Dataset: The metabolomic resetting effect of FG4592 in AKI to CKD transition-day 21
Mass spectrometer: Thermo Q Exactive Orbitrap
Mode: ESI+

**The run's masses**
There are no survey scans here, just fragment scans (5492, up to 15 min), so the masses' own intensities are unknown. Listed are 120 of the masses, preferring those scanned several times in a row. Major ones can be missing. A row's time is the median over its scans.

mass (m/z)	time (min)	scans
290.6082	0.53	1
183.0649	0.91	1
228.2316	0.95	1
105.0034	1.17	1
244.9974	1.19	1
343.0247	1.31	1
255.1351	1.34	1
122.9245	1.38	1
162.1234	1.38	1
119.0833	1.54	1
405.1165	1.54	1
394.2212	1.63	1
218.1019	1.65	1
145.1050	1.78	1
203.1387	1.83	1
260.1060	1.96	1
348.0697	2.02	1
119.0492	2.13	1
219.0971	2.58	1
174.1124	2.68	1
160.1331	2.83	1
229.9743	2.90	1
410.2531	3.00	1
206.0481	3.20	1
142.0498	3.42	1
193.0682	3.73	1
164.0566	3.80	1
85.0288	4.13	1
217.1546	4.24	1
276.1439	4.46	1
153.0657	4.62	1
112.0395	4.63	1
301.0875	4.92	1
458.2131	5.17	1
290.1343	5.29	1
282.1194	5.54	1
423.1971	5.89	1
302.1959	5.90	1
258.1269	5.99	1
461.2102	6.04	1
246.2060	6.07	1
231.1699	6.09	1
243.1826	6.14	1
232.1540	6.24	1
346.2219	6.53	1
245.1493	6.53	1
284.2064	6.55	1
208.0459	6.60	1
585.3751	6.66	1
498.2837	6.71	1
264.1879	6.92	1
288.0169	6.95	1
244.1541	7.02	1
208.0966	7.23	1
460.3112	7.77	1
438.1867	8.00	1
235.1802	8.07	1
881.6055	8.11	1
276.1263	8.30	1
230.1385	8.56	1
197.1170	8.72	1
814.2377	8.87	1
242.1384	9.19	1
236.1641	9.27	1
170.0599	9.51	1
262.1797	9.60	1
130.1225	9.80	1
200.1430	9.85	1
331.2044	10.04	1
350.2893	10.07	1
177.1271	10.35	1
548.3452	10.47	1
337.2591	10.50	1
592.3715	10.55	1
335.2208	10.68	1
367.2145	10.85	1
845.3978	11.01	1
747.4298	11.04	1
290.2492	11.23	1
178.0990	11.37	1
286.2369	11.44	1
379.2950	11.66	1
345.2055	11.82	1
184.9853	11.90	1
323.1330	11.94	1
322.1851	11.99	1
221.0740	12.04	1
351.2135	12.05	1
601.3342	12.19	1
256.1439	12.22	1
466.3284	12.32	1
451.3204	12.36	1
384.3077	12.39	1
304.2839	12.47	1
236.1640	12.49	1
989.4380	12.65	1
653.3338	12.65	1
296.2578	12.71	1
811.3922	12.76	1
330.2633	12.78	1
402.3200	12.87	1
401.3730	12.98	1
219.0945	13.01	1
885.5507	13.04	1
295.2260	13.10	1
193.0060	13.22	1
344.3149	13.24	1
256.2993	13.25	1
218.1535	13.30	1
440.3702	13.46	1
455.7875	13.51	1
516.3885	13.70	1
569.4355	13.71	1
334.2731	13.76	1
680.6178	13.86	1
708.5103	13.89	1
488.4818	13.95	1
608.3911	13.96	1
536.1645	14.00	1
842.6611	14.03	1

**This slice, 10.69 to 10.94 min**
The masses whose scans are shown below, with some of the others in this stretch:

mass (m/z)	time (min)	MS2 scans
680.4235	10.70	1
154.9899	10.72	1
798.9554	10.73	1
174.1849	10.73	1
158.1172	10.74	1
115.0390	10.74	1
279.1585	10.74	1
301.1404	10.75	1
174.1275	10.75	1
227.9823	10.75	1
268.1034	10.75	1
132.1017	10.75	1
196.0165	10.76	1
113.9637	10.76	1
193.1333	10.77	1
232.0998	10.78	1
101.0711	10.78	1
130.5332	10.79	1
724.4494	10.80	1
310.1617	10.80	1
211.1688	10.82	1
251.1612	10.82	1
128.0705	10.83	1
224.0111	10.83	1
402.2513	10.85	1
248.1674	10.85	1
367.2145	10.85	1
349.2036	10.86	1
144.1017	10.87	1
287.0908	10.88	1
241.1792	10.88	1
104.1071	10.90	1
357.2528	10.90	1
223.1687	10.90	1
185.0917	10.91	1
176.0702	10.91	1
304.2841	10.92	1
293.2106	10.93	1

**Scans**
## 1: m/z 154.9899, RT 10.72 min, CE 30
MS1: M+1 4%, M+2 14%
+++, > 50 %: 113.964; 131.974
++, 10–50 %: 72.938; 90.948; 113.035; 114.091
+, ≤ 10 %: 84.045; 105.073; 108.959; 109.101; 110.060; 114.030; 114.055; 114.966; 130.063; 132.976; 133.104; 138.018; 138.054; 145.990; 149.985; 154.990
Reads as inorganic or metal-containing ion.

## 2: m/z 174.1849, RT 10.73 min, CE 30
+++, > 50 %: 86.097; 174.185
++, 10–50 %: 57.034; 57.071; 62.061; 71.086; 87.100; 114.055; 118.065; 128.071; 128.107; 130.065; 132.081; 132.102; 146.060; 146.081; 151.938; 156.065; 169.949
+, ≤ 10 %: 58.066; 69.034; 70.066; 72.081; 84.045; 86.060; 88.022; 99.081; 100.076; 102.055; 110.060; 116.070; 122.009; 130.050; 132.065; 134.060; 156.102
C10H24NO+; most likely C10H23NO as [M+H]+. No structure assigned. The spectrum may be mixed.

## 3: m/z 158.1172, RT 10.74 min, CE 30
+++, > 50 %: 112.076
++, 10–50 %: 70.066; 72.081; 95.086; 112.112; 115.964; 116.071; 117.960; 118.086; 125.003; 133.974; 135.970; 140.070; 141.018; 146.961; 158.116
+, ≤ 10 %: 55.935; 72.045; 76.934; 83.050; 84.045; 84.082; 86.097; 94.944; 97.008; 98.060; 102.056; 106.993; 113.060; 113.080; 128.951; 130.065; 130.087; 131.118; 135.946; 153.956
C8H16NO2+; most likely C8H15NO2 as [M+H]+. No structure assigned.

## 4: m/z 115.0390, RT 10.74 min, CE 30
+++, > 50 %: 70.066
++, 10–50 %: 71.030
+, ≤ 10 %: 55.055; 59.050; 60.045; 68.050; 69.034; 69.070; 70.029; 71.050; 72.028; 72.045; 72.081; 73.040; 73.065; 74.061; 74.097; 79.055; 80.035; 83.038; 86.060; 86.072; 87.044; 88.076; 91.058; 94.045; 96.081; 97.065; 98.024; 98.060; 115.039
Small ions: 87.044 C4H7O2+. The spectrum may be mixed.

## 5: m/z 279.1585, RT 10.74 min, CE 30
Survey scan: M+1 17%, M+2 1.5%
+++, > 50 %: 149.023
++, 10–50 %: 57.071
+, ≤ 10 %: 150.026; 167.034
Tentatively Dibutyl phthalate, CCCCOC(=O)c1ccccc1C(=O)OCCCC or a related isomer (C16H22O4, [M+H]+).

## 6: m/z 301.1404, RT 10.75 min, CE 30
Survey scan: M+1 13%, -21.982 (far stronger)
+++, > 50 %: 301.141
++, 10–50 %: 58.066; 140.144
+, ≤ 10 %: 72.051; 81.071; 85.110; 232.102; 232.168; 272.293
Tentative composition C16H22NaO4+. A better scan would help confirm this.

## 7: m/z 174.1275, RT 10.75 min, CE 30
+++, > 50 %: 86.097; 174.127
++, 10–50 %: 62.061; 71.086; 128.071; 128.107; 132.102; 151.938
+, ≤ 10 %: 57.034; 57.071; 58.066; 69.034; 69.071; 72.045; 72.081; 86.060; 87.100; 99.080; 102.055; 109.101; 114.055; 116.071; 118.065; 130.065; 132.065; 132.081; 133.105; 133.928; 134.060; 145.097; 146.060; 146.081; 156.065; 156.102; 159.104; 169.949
Tentative composition C12H16N+. The spectrum may be mixed.

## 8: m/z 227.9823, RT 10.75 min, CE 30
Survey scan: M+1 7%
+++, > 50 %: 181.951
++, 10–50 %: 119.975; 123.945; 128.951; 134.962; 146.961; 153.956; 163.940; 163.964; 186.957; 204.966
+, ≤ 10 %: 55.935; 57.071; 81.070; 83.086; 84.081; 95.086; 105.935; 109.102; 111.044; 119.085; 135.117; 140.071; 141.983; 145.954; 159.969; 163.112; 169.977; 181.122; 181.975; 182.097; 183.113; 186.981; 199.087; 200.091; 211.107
Reads as inorganic or metal-containing ion.

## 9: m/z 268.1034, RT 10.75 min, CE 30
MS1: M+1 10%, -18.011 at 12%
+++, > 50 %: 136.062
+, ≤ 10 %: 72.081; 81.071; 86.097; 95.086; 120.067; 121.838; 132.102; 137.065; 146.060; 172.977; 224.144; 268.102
Likely Adenosine, Nc1ncnc2c1ncn2C1OC(CO)C(O)C1O or a close isomer (C10H13N5O4, [M+H]+). Class: Purine nucleosides.
Structure candidates for C10H13N5O4 [M+H]+, most likely first:
- Adenosine, Nc1ncnc2c1ncn2C1OC(CO)C(O)C1O (39%)
- other (61%)

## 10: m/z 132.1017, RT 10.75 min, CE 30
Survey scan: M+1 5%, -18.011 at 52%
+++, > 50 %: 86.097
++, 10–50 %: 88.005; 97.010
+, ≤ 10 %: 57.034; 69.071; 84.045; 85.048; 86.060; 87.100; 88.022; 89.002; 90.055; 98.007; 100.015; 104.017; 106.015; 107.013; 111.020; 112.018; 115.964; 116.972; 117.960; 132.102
C6H14NO2+; most likely C6H13NO2 as [M+H]+. No structure assigned.
Structure candidates for C6H13NO2 [M+H]+, most likely first:
- Leucine, CC(C)CC(N)C(=O)O (13%)
- Isoleucine, CCC(C)C(N)C(=O)O (6%)
- Norleucine, CCCCC(N)C(=O)O (4%)
- other (77%)

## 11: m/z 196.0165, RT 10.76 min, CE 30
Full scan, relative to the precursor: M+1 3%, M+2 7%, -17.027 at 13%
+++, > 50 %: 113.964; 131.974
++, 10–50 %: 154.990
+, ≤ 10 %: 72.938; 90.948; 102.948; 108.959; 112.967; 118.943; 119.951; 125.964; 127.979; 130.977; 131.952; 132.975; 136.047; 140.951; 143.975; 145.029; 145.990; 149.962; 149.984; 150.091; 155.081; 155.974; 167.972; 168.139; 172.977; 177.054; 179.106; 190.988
Reads as inorganic or metal-containing ion.

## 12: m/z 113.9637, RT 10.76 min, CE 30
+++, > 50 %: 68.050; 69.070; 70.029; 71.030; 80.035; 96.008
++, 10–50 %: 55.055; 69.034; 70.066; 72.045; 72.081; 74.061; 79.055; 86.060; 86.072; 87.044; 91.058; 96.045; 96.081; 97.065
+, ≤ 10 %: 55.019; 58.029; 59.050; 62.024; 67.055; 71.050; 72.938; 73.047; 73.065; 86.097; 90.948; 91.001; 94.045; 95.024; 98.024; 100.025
Unknown. The spectrum may be mixed.

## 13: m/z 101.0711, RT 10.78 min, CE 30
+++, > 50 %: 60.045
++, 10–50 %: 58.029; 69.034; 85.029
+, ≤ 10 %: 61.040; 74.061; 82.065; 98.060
The ion is C4H9N2O+.

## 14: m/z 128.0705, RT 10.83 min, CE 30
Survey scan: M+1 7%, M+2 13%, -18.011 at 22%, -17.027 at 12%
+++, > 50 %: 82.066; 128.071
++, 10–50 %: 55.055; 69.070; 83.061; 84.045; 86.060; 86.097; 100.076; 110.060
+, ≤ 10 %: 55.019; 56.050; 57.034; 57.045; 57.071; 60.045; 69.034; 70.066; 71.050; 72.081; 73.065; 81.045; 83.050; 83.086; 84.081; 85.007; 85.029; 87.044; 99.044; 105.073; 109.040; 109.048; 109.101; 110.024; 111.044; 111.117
The ion is C6H10NO2+.

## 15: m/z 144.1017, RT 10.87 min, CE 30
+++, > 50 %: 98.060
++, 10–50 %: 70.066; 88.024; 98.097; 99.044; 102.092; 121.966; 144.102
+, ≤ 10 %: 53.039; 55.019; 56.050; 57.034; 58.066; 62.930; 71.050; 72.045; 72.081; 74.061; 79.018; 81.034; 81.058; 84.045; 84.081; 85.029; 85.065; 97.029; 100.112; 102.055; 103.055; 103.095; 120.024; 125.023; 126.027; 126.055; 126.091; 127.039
The ion is C7H14NO2+.

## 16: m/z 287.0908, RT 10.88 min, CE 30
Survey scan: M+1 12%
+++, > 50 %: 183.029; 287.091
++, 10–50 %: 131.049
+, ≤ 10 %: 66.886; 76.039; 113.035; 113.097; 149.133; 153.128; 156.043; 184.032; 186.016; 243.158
C16H15O5+; most likely C16H14O5 as [M+H]+. No structure assigned.

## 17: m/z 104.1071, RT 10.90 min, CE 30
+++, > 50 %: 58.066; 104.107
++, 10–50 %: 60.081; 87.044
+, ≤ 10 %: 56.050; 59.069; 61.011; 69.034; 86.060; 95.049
The ion is C5H14NO+.

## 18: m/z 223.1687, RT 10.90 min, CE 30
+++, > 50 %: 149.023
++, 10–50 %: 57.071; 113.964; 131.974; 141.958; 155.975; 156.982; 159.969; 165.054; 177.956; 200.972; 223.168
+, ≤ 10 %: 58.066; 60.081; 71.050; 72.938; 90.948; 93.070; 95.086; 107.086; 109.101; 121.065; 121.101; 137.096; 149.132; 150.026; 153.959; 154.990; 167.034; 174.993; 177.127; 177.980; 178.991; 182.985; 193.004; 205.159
The ion is C14H23O2+. This ion alone may not settle the call. Much of the strong signal is not assigned to this ion. The spectrum may be mixed.

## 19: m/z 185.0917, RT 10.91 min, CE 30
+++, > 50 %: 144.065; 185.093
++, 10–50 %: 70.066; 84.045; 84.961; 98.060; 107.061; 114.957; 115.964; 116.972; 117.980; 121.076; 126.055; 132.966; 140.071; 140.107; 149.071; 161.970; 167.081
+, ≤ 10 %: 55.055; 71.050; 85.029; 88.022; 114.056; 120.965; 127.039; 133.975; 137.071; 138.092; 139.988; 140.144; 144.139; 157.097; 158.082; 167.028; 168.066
The ion is C8H13N2O3+.

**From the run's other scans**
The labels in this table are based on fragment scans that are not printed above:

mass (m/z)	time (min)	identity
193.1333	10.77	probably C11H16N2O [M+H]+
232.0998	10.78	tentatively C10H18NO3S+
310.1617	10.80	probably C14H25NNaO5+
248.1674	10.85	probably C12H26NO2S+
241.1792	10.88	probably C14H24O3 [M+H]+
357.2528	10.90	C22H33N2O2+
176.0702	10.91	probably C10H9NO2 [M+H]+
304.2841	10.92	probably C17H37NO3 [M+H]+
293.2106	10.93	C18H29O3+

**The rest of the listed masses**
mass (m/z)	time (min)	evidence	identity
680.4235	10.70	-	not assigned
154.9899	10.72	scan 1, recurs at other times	probably an inorganic or metal-containing ion (perhaps background, or a peak's tail)
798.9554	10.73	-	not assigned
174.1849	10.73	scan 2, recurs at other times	probably C10H23NO [M+H]+ (the spectrum may be mixed) (perhaps background, or a peak's tail)
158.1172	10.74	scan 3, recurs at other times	probably C8H15NO2 [M+H]+ (perhaps background, or a peak's tail)
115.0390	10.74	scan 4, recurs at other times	not assigned (perhaps background, or a peak's tail)
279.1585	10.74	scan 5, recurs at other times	tentatively Dibutyl phthalate or an isomer, C16H22O4 [M+H]+, usually a lab contaminant (perhaps background, or a peak's tail)
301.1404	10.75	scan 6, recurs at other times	tentatively C16H22NaO4+ (perhaps background, or a peak's tail)
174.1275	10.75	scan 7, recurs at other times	tentatively C12H16N+ (the spectrum may be mixed) (perhaps background, or a peak's tail)
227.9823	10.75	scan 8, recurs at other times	probably an inorganic or metal-containing ion (perhaps background, or a peak's tail)
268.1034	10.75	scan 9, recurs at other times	likely Adenosine or an isomer, C10H13N5O4 [M+H]+ (perhaps background, or a peak's tail)
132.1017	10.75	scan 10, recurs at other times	probably C6H13NO2 [M+H]+ (perhaps background, or a peak's tail)
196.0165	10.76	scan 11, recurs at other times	probably an inorganic or metal-containing ion (perhaps background, or a peak's tail)
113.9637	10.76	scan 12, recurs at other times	not assigned (perhaps background, or a peak's tail)
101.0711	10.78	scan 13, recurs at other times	C4H9N2O+ (perhaps background, or a peak's tail)
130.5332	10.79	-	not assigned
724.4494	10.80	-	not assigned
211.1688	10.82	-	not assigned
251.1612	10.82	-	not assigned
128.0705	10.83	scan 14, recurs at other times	C6H10NO2+ (perhaps background, or a peak's tail)
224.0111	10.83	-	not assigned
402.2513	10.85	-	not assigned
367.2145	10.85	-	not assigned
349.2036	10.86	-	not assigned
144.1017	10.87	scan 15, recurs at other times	C7H14NO2+ (perhaps background, or a peak's tail)
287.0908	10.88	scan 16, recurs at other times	probably C16H14O5 [M+H]+ (perhaps background, or a peak's tail)
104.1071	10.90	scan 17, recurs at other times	C5H14NO+ (perhaps background, or a peak's tail)
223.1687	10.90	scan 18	probably C14H23O2+ (the spectrum may be mixed)
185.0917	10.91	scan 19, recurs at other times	C8H13N2O3+ (perhaps background, or a peak's tail)